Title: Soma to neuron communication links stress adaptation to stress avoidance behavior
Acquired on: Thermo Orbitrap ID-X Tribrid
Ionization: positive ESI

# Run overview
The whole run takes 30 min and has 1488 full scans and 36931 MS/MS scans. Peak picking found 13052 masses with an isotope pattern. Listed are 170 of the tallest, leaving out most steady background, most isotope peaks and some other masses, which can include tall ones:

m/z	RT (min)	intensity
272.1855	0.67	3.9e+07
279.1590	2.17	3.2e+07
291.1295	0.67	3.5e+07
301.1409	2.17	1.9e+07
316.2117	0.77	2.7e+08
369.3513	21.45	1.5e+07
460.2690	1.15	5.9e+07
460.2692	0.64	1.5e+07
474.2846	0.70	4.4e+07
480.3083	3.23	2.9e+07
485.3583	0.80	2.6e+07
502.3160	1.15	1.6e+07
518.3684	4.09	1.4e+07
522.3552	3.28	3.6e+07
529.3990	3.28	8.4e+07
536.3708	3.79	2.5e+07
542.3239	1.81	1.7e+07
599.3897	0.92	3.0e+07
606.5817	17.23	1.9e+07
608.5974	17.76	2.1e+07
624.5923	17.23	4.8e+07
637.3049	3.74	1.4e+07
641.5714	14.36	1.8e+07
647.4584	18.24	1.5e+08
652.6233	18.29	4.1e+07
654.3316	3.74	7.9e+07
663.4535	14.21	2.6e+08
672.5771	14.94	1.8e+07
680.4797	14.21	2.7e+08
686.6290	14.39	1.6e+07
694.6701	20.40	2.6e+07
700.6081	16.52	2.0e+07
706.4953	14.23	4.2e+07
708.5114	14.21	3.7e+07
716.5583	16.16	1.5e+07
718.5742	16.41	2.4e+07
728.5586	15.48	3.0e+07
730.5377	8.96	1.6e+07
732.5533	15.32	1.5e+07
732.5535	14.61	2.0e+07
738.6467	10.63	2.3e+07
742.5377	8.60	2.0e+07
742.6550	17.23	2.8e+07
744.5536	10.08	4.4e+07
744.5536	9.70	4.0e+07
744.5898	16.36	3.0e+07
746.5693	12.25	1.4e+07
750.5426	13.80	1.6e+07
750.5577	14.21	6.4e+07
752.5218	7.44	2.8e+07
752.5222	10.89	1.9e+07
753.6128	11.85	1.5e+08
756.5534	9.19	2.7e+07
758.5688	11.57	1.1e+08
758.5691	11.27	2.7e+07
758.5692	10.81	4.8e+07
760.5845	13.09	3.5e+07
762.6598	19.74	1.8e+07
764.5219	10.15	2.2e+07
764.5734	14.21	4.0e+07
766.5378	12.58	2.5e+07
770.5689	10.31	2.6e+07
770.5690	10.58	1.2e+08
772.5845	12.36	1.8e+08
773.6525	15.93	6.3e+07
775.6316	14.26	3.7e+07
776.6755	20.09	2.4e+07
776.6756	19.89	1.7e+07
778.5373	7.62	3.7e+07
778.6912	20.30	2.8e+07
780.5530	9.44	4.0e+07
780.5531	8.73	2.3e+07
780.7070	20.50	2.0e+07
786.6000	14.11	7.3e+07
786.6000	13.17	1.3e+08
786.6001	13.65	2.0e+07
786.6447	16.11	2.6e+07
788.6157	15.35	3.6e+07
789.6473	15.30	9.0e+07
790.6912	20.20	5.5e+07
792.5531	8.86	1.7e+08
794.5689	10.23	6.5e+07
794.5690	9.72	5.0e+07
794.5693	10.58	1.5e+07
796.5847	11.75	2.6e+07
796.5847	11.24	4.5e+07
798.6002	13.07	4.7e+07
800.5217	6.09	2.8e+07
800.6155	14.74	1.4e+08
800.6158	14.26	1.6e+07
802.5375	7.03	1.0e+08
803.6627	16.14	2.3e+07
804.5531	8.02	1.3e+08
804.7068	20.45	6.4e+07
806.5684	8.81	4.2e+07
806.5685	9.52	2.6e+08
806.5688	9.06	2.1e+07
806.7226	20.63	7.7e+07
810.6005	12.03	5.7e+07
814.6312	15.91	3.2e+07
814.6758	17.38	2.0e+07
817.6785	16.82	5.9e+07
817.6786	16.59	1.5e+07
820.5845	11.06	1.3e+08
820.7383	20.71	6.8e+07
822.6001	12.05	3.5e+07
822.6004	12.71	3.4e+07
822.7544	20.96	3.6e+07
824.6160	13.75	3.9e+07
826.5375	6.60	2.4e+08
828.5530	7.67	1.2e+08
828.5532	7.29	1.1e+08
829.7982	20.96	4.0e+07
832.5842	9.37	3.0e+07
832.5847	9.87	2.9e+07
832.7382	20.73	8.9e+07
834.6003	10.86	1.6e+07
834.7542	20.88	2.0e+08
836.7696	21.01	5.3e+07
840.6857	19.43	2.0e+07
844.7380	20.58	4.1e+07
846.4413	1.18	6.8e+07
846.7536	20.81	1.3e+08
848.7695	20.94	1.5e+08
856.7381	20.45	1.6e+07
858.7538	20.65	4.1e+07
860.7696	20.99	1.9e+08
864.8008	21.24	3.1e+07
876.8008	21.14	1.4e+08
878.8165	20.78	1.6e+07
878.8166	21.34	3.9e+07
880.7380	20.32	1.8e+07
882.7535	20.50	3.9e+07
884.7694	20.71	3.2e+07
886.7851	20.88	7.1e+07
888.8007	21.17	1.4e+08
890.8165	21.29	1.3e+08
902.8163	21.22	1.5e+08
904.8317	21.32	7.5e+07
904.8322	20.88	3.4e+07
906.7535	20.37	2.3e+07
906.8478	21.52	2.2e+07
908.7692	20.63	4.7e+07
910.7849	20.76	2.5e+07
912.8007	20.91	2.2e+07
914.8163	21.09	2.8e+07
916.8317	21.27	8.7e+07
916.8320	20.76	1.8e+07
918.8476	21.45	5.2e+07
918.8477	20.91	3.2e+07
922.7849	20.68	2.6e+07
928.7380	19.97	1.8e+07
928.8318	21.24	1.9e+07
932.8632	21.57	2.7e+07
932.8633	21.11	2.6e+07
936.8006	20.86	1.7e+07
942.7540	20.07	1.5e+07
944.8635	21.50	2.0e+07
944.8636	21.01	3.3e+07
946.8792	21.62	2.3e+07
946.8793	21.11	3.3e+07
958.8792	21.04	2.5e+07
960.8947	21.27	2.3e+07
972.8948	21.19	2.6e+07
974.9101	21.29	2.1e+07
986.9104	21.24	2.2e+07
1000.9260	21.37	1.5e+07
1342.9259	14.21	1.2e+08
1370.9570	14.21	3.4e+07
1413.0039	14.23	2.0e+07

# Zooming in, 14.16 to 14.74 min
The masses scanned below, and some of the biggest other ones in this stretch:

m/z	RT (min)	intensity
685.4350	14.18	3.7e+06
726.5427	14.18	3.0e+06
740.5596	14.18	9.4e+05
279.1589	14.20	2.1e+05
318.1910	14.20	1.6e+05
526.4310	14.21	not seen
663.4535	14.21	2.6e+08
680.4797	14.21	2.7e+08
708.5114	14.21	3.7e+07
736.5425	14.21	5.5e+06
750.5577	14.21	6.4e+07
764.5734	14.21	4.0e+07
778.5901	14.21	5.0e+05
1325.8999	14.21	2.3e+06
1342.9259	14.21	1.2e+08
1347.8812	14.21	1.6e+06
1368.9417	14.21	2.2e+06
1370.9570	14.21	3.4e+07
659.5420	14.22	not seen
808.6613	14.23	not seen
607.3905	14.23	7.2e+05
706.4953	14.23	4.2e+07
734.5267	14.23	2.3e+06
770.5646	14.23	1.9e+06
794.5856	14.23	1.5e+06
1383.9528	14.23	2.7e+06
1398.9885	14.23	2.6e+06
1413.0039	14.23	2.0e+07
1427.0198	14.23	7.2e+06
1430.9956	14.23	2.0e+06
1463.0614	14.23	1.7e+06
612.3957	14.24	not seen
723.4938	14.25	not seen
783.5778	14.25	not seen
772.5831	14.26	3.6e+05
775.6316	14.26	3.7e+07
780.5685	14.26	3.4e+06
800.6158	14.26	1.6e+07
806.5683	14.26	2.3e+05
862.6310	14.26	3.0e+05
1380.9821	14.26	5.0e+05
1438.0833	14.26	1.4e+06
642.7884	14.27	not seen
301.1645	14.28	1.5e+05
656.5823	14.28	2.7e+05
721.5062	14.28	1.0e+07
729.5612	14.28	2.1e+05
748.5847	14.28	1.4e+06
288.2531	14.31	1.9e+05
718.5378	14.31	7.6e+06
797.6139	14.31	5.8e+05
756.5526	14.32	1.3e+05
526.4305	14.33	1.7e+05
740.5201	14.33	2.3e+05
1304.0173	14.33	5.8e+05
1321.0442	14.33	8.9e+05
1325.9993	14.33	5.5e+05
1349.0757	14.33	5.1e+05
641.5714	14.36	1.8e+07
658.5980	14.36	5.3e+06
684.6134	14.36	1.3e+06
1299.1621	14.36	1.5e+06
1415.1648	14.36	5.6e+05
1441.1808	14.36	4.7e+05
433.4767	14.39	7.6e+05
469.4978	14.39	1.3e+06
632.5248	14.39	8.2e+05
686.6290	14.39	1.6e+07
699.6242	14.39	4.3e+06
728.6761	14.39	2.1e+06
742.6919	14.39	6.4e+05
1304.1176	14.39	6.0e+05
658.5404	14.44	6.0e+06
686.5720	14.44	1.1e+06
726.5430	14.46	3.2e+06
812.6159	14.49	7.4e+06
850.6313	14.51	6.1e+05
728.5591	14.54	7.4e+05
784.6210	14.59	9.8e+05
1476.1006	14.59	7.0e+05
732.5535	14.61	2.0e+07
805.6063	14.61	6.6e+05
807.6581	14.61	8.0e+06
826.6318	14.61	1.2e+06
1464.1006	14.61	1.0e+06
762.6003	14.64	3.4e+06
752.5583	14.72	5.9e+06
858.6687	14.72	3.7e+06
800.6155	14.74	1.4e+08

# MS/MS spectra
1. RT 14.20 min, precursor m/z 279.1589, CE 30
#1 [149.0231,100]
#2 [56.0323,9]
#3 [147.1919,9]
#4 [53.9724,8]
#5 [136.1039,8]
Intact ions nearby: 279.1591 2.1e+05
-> C16H23O4+; most likely C16H22O4 as [M+H]+. No structure assigned. Class: Benzene and substituted derivatives.
Assigned peaks: 149.0231 C8H5O3+
Candidates for C16H22O4 [M+H]+, with the chance of each: Dibutyl phthalate, CCCCOC(=O)c1ccccc1C(=O)OCCCC 0.26; Octyl hydrogen phthalate, CCCCCCCCOC(=O)c1ccccc1C(=O)O 0.05; Diisobutyl phthalate, CC(C)COC(=O)c1ccccc1C(=O)OCC(C)C 0.05; something else 0.64

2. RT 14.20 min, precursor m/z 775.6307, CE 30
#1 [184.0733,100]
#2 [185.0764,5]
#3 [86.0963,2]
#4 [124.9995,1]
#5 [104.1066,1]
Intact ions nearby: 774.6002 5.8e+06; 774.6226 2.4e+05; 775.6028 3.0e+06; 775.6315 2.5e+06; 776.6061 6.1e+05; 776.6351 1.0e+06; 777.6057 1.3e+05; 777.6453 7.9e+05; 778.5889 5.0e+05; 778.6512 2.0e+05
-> Probably SM 38:1;O3, C43H88N2O7P, as [M]+. The spectrum may be mixed.
Assigned peaks: 184.0733 C5H15NO4P+

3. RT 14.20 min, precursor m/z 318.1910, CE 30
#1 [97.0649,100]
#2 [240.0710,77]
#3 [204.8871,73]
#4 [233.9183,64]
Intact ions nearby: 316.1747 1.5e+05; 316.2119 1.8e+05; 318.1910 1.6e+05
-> Ion formula probably C15H28NO6+. A better scan would help confirm this. Some main peaks are unassigned, so the spectrum may be mixed.

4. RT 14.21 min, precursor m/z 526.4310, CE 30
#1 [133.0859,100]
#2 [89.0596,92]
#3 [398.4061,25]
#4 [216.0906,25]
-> Ion formula probably C27H60NO8+. Class: Organooxygen compounds.

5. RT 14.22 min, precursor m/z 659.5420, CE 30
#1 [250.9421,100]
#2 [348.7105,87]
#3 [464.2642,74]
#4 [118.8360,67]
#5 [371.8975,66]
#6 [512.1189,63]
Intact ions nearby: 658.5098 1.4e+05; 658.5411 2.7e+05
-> Ion formula probably C41H72NO5+. What was isolated is the M+1 isotope of that ion.

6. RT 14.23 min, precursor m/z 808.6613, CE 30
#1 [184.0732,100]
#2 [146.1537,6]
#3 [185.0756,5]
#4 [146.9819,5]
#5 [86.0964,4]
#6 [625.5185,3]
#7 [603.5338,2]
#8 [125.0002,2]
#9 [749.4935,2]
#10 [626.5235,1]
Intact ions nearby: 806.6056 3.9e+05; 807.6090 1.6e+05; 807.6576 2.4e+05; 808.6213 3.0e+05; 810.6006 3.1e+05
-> C44H92N2O8P+; most likely C44H91N2O8P as [M+H]+. No structure assigned. What was isolated is the M+1 isotope of that ion.

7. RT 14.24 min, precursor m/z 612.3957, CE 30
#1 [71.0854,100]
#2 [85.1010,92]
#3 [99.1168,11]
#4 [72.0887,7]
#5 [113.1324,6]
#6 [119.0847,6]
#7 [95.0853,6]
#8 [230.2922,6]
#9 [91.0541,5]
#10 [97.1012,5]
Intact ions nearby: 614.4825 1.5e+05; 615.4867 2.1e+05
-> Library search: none. Tentative formulas, best first: C29H58NO12+, score 0.58. Top candidate: [M+NH4]+ of C29H54O12. Under C29H58NO12+: fragments: 119.0847 C9H11+, 113.1324 C8H17+, 99.1168 C7H15+, 97.1012 C7H13+, 95.0853 C7H11+, 91.0541 C7H7+, 85.1010 C6H13+, 71.0854 C5H11+.

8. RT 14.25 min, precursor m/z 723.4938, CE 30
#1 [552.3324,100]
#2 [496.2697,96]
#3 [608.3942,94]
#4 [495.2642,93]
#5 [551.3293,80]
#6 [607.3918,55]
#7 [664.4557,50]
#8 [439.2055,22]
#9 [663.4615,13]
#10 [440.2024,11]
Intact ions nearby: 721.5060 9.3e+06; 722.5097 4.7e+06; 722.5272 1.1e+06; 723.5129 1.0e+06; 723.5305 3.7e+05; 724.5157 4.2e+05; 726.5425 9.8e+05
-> Ion formula C39H73NaO8P+; adduct and structure open. Another ion of the same compound would help confirm this. Some main peaks are unassigned, so the spectrum may be mixed.

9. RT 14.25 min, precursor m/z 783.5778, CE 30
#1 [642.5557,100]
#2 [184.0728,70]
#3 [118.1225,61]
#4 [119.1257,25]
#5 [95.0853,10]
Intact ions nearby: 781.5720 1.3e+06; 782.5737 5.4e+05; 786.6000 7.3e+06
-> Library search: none. No formula scored well. Fragments with one fitting formula: 118.1225 C6H16NO+, 95.0853 C7H11+.

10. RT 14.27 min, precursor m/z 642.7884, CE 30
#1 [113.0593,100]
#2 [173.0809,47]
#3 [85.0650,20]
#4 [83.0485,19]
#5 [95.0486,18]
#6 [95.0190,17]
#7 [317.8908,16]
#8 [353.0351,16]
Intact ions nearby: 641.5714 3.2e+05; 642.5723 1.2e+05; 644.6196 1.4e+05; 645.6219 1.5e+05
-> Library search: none. No formula scored well. Fragments with one fitting formula: 173.0809 C8H13O4+, 113.0593 C6H9O2+, 95.0486 C6H7O+, 85.0650 C5H9O+.

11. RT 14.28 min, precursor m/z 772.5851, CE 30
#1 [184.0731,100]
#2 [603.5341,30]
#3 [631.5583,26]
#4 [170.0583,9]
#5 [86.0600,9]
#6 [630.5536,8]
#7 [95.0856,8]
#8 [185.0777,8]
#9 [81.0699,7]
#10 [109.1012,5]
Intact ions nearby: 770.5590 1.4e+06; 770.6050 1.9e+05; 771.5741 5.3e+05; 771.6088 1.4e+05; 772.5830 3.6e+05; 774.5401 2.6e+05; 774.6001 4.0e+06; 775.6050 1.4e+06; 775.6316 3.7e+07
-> Ion formula C43H83NO8P+; adduct and structure open.
Assigned peaks: 603.5341 C39H71O4+; 184.0731 C5H15NO4P+; 170.0583 C4H13NO4P+; 109.1012 C8H13+; 95.0856 C7H11+; 86.0600 C4H8NO+; 81.0699 C6H9+

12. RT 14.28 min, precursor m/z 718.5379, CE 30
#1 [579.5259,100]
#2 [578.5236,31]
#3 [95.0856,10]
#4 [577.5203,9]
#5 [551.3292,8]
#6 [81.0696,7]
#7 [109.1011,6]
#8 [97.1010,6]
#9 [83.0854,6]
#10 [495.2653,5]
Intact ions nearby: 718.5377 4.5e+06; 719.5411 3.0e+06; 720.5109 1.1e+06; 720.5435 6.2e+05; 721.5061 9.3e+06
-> Ion formula C39H77NO8P+; adduct and structure open.
Assigned peaks: 109.1011 C8H13+; 97.1010 C7H13+; 95.0856 C7H11+; 83.0854 C6H11+; 81.0696 C6H9+

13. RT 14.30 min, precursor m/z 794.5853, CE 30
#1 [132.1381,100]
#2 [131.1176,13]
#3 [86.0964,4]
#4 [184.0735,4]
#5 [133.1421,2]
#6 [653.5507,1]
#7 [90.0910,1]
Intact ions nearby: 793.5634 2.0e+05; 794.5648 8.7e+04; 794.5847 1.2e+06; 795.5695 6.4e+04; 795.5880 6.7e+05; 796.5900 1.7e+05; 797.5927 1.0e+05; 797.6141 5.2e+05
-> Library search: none. No formula scored well. Fragments with one fitting formula: 132.1381 C7H18NO+, 131.1176 C6H15N2O+.

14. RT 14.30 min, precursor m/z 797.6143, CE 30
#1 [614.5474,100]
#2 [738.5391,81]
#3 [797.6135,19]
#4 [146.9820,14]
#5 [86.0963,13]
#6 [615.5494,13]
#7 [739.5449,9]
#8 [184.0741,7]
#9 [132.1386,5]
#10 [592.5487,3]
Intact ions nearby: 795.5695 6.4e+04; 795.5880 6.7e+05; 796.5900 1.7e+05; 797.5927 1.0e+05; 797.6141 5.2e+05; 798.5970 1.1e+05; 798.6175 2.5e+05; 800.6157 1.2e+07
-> C43H87N2NaO7P+; most likely C43H87N2O7P as [M+Na]+. No structure assigned.
Assigned peaks: 797.6135 precursor; 738.5391 C40H78NNaO7P+ (loss of C3H9N); 614.5474 C38H73NNaO3+; 146.9820 C2H5NaO4P+; 132.1386 C7H18NO+; 86.0963 C5H12N+

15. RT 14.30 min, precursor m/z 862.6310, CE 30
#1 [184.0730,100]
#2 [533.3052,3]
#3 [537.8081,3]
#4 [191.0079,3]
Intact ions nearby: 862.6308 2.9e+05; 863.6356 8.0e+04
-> Ion formula probably C50H89NO8P+.
Assigned peaks: 184.0730 C5H15NO4P+

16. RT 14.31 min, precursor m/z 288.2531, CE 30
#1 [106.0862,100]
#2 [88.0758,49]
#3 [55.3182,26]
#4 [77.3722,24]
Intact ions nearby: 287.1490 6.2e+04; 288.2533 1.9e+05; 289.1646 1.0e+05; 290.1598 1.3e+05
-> [M+H]+ of C16H33NO3; probably Lauryl diethanolamide, CCCCCCCCCCCC(=O)N(CCO)CCO or a near isomer.
Assigned peaks: 106.0862 C4H12NO2+; 88.0758 C4H10NO+
Candidates for C16H33NO3 [M+H]+, with the chance of each: Lauryl diethanolamide, CCCCCCCCCCCC(=O)N(CCO)CCO 0.39; something else 0.61

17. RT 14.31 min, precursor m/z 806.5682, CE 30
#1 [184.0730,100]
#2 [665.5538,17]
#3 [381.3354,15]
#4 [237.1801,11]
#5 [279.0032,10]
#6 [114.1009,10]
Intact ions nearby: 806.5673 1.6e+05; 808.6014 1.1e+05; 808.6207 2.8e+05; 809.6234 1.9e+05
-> Ion formula probably C46H81NO8P+.
Assigned peaks: 381.3354 C24H45O3+; 184.0730 C5H15NO4P+

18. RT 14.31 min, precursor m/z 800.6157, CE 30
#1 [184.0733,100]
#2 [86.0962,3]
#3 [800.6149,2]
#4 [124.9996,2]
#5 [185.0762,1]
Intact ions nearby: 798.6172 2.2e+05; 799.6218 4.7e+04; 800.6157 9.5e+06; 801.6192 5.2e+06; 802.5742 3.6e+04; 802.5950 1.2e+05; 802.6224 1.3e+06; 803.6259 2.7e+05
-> C45H87NO8P+; most likely C45H86NO8P as [M+H]+. No structure assigned. Class: Glycerophospholipids.
Assigned peaks: 800.6149 precursor; 184.0733 C5H15NO4P+

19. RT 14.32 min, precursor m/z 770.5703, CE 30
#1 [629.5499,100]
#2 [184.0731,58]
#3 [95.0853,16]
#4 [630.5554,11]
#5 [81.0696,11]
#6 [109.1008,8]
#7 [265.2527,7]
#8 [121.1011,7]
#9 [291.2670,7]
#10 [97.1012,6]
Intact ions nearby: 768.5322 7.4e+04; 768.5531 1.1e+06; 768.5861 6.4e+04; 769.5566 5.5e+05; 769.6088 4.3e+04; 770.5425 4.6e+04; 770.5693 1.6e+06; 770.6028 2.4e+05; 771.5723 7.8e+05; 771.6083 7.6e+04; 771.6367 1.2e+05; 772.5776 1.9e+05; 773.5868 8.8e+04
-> Ion formula C43H81NO8P+; adduct and structure open. Class: Glycerophospholipids.
Assigned peaks: 629.5499 C41H73O4+; 291.2670 C20H35O+; 265.2527 C18H33O+; 184.0731 C5H15NO4P+; 121.1011 C9H13+; 109.1008 C8H13+; 97.1012 C7H13+; 95.0853 C7H11+; 81.0696 C6H9+

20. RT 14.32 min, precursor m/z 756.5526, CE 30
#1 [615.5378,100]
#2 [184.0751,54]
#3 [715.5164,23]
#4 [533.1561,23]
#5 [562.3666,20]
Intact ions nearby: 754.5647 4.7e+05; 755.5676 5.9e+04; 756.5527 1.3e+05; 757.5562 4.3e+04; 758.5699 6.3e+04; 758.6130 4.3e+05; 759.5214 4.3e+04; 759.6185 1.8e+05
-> Ion formula probably C42H79NO8P+.

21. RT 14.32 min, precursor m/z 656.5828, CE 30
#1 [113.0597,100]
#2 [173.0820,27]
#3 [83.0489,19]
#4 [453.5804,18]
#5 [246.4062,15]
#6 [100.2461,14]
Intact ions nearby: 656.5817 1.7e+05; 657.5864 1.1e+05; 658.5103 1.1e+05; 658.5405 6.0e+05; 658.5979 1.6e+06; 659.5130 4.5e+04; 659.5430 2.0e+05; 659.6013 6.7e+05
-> C39H78NO6+; most likely C39H74O6 as [M+NH4]+. No structure assigned.
Assigned peaks: 113.0597 C6H9O2+; 83.0489 C5H7O+

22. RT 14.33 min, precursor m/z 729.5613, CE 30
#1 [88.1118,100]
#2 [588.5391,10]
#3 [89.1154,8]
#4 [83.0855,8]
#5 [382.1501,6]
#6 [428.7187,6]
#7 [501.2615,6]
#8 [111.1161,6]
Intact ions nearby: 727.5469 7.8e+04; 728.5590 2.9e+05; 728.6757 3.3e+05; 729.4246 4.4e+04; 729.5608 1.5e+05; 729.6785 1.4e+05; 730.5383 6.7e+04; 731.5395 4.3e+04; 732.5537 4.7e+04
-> Probably PE O-36:3, C41H78NO7P, as [M+H]+. What was isolated is the M+1 isotope of that ion. The spectrum may be mixed.

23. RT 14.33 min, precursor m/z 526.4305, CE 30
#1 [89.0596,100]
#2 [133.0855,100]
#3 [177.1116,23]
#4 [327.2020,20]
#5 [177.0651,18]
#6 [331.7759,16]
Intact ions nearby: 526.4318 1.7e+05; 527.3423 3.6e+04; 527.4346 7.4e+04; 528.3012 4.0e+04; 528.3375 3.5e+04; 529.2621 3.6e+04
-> C27H60NO8+; most likely C27H56O8 as [M+NH4]+. No structure assigned. Class: Organooxygen compounds.
Candidates for C27H56O8 [M+NH4]+, with the chance of each: CCCCCCCCCCCCCOCCOCCOCCOCCOCCOCCOCCO 0.19; CCCCCCCCCCCC(C)OCCOCCOCCOCCOCCOCCOCCO (in silico) 0.10; something else 0.71

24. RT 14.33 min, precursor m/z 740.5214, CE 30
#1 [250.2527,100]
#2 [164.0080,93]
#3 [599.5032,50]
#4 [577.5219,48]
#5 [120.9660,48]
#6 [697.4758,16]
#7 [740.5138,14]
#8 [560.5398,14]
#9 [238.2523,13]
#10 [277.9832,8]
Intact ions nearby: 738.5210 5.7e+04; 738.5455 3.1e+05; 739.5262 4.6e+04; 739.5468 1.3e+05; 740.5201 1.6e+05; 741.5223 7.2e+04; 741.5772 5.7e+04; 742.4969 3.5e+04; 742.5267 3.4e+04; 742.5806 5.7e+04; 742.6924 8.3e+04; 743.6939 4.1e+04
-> Tentatively the lipid PE 34:1 (C39H76NO8P, [M+Na]+).
Assigned peaks: 740.5138 precursor; 697.4758 C37H71NaO8P+ (loss of C2H5N); 560.5398 C37H70NO2+; 250.2527 C17H32N+; 238.2523 C16H32N+; 164.0080 C2H8NNaO4P+

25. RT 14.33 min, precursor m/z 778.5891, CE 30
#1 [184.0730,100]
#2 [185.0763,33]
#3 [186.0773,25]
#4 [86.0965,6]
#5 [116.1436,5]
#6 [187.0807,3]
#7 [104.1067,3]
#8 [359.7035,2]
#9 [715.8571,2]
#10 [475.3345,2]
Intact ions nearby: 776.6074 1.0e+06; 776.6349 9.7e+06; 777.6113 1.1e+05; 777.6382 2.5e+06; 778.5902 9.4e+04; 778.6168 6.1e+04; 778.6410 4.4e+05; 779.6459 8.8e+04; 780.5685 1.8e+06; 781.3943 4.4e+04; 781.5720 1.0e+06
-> Tentatively the lipid PC 34:1;O (C42H82NO9P, [M+H]+). What was isolated is the M+2 isotope of that ion. The spectrum may be mixed.

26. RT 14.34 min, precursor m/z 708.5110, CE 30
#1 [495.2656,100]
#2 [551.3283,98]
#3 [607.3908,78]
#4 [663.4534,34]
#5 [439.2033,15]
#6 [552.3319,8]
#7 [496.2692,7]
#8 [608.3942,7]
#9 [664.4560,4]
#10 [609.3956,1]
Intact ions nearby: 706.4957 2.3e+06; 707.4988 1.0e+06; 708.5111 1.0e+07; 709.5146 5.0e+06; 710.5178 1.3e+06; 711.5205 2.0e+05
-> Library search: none. Tentative formulas, best first: C44H71NO4P+, score 0.45. Losses from the precursor: C2H7N to 663.4534.

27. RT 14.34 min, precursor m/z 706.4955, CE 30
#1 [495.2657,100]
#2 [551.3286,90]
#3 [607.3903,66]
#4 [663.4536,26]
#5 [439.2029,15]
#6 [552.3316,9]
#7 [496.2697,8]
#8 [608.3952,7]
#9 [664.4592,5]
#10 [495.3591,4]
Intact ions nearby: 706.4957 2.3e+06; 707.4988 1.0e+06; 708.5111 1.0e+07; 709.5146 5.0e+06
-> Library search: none. Tentative formulas, best first: C44H69NO4P+, score 0.43.

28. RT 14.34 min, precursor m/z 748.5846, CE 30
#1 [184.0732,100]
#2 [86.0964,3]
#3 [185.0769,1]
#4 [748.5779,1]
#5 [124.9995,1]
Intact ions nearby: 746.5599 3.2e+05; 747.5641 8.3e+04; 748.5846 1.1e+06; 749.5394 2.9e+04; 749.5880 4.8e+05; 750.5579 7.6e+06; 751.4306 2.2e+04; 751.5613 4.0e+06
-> C41H83NO8P+; most likely C41H82NO8P as [M+H]+. No structure assigned.
Assigned peaks: 748.5779 precursor; 184.0732 C5H15NO4P+

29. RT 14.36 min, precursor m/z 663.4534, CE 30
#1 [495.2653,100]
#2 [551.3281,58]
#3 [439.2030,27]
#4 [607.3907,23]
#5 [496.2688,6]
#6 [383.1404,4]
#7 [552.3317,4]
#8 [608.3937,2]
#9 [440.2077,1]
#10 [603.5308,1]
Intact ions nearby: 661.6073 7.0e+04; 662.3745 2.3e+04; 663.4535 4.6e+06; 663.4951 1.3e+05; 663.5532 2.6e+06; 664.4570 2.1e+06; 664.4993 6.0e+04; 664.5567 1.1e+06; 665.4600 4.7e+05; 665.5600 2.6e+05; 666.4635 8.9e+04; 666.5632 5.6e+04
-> Neutral formula C42H63O4P ([M+H]+); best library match Tris(2,4-di-tert-butylphenyl)phosphate, SMILES CC(C)(C)c1ccc(OP(=O)(Oc2ccc(C(C)(C)C)cc2C(C)(C)C)Oc2ccc(C(C)(C)C)cc2C(C)(C)C)c(C(C)(C)C)c1.
Assigned peaks: 607.3907 C38H56O4P+ (loss of C4H8); 551.3281 C34H48O4P+; 495.2653 C30H40O4P+; 439.2030 C26H32O4P+; 383.1404 C22H24O4P+

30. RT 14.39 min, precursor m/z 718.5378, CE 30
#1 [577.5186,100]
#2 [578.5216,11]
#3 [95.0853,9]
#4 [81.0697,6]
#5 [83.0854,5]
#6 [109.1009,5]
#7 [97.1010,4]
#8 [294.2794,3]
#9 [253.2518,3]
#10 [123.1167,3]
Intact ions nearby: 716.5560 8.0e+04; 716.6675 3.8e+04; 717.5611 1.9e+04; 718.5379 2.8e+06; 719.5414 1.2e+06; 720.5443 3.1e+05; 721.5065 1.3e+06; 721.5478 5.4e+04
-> Lipid: PE 34:1 (C39H76NO8P, [M+H]+).
Assigned peaks: 577.5186 C37H69O4+; 109.1009 C8H13+; 97.1010 C7H13+; 95.0853 C7H11+; 83.0854 C6H11+; 81.0697 C6H9+

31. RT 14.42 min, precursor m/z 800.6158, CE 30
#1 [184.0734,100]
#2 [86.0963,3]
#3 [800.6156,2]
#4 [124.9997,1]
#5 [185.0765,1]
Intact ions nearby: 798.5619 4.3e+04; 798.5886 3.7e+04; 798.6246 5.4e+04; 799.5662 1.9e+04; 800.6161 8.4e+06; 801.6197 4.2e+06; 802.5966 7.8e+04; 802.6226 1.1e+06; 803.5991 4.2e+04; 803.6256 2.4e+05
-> C45H87NO8P+; most likely C45H86NO8P as [M+H]+. No structure assigned.
Assigned peaks: 800.6156 precursor; 184.0734 C5H15NO4P+

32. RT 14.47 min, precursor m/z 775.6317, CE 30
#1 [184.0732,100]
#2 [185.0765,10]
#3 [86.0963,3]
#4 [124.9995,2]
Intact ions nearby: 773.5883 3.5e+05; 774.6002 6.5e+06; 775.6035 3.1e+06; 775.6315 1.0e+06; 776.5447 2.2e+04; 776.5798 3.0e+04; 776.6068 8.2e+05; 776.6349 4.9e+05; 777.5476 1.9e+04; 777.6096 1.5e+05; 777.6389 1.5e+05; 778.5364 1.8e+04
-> Probably SM 38:1;O3, C43H88N2O7P, as [M]+. The spectrum may be mixed.
Assigned peaks: 184.0732 C5H15NO4P+

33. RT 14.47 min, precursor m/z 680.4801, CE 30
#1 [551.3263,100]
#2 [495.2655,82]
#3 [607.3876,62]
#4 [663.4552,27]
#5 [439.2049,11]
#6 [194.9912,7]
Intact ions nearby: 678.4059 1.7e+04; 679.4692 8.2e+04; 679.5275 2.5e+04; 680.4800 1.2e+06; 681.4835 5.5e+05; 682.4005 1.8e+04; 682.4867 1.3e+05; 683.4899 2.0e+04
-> Elutes with scan 29, and together they fit one molecule, C42H63O4P, as [M+H]+ there and [M+NH4]+ here. Likely Tris(2,4-di-tert-butylphenyl)phosphate, CC(C)(C)c1ccc(OP(=O)(Oc2ccc(C(C)(C)C)cc2C(C)(C)C)Oc2ccc(C(C)(C)C)cc2C(C)(C)C)c(C(C)(C)C)c1 (C42H63O4P, [M+NH4]+).
Assigned peaks: 551.3263 C34H48O4P+; 495.2655 C30H40O4P+
Candidates for C42H63O4P [M+NH4]+, with the chance of each: Tris(2,4-di-tert-butylphenyl)phosphate, CC(C)(C)c1ccc(OP(=O)(Oc2ccc(C(C)(C)C)cc2C(C)(C)C)Oc2ccc(C(C)(C)C)cc2C(C)(C)C)c(C(C)(C)C)c1 0.71; tris(3,5-ditert-butylphenyl) phosphate, CC(C)(C)c1cc(OP(=O)(Oc2cc(C(C)(C)C)cc(C(C)(C)C)c2)Oc2cc(C(C)(C)C)cc(C(C)(C)C)c2)cc(C(C)(C)C)c1 0.04; something else 0.25

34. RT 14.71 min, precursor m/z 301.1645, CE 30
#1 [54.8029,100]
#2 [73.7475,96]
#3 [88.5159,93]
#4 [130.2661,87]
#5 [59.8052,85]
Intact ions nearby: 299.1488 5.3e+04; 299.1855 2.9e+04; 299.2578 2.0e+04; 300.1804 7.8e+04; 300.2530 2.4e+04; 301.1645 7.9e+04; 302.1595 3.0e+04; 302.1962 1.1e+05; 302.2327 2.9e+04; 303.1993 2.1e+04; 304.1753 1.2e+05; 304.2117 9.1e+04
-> Ion formula probably C15H25O6+. Another ion of the same compound would help confirm this. Some main peaks are unassigned, so the spectrum may be mixed.

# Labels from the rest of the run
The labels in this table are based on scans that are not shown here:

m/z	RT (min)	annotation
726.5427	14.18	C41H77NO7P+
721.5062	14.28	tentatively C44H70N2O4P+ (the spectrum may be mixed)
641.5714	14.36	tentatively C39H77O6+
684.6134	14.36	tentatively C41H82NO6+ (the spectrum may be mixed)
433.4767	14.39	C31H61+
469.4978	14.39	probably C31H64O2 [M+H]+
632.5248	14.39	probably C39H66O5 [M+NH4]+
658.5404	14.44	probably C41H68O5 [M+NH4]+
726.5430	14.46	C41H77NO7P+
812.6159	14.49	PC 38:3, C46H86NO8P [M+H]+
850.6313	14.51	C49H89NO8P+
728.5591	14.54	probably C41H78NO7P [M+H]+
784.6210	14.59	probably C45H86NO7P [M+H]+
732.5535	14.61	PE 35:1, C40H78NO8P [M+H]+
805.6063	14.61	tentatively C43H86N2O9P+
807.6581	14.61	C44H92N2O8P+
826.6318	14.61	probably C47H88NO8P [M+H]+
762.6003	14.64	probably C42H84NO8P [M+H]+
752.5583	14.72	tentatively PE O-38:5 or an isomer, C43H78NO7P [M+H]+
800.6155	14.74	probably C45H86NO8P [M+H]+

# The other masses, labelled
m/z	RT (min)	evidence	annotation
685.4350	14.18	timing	probably [M+Na]+ of the molecule that gives 680.4797 (likely Tris(2,4-di-tert-butylphenyl)phosphate), usually a lab contaminant
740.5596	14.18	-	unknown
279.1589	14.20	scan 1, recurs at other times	probably C16H22O4 [M+H]+ (perhaps background, or a peak's tail)
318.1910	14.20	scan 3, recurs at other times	tentatively C15H28NO6+ (the spectrum may be mixed) (perhaps background, or a peak's tail)
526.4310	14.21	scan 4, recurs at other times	tentatively C27H60NO8+ (not in the survey scan, so doubtful) (perhaps background, or a peak's tail)
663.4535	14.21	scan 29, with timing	probably [M+H]+ of the molecule that gives 680.4797 (likely Tris(2,4-di-tert-butylphenyl)phosphate), usually a lab contaminant
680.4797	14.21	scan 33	likely Tris(2,4-di-tert-butylphenyl)phosphate, C42H63O4P [M+NH4]+, usually a lab contaminant
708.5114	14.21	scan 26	unknown
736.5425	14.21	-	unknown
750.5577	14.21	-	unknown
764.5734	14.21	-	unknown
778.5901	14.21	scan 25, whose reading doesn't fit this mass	unknown
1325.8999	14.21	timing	probably [2M+H]+ of the molecule that gives 680.4797 (likely Tris(2,4-di-tert-butylphenyl)phosphate), usually a lab contaminant
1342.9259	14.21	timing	probably [2M+NH4]+ of the molecule that gives 680.4797 (likely Tris(2,4-di-tert-butylphenyl)phosphate), usually a lab contaminant
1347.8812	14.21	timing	probably [2M+Na]+ of the molecule that gives 680.4797 (likely Tris(2,4-di-tert-butylphenyl)phosphate), usually a lab contaminant
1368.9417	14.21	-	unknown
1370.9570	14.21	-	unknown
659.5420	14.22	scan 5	perhaps an isotope peak of C41H72NO5+ (not in the survey scan, so doubtful)
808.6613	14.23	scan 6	perhaps an isotope peak of C44H92N2O8P+ (not in the survey scan, so doubtful)
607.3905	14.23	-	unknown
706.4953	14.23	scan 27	unknown
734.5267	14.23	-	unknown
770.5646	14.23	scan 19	C43H81NO8P+
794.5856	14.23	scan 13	unknown
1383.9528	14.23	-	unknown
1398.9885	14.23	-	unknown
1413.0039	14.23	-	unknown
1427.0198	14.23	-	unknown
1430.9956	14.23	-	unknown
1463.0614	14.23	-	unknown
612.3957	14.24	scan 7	unknown
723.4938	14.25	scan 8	probably C39H73NaO8P+ (the spectrum may be mixed) (not in the survey scan, so doubtful)
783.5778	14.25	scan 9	unknown
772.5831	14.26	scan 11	C43H83NO8P+
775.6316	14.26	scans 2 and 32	likely SM 38:1;O3, C43H88N2O7P [M]+ (the spectrum may be mixed)
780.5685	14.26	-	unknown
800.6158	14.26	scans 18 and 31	probably C45H86NO8P [M+H]+
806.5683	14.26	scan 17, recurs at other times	tentatively C46H81NO8P+ (perhaps background, or a peak's tail)
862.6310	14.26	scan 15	tentatively C50H89NO8P+
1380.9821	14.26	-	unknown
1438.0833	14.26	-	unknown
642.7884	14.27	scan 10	unknown
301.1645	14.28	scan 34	tentatively C15H25O6+ (the spectrum may be mixed)
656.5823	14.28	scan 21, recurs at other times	probably C39H74O6 [M+NH4]+ (perhaps background, or a peak's tail)
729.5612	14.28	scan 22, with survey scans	probably an isotope peak of 728.5558
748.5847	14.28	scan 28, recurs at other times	probably C41H82NO8P [M+H]+ (perhaps background, or a peak's tail)
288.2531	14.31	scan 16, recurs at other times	likely Lauryl diethanolamide or an isomer, C16H33NO3 [M+H]+, usually a lab contaminant (perhaps background, or a peak's tail)
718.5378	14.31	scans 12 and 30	PE 34:1, C39H76NO8P [M+H]+
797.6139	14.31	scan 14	probably C43H87N2O7P [M+Na]+
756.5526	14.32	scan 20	tentatively C42H79NO8P+
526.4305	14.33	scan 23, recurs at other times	probably C27H56O8 [M+NH4]+ (perhaps background, or a peak's tail)
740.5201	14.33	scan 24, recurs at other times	tentatively PE 34:1, C39H76NO8P [M+Na]+ (perhaps background, or a peak's tail)
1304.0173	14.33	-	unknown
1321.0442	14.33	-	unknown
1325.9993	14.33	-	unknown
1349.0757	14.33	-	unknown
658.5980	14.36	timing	probably [M+NH4]+ of the molecule that gives 641.5714 (tentatively C39H76O6)
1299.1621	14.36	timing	probably [2M+NH4]+ of the molecule that gives 641.5714 (tentatively C39H76O6)
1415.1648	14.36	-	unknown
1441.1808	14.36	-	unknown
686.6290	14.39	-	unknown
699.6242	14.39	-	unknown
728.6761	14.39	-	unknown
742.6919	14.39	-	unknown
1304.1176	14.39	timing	probably [2M+Na]+ of the molecule that gives 641.5714 (tentatively C39H76O6)
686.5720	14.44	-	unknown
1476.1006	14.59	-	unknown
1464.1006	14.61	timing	probably [2M+H]+ of the molecule that gives 732.5535 (PE 35:1)
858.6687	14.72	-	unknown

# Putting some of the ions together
- At 14.21 min, 6 masses probably come from one molecule, likely Tris(2,4-di-tert-butylphenyl)phosphate (C42H63O4P), usually a lab contaminant: 680.4797 [M+NH4]+, 663.4535 [M+H]+, 685.4350 [M+Na]+, 1325.8999 [2M+H]+, 1347.8812 [2M+Na]+ and 1342.9259 [2M+NH4]+.
- At 14.36 min, 4 masses probably come from one molecule, C39H76O6: 641.5714 [M+H]+, 658.5980 [M+NH4]+, 1304.1176 [2M+Na]+ and 1299.1621 [2M+NH4]+.
- At 14.61 min, 2 masses probably come from one molecule, PE 35:1 (C40H78NO8P): 732.5535 [M+H]+ and 1464.1006 [2M+H]+.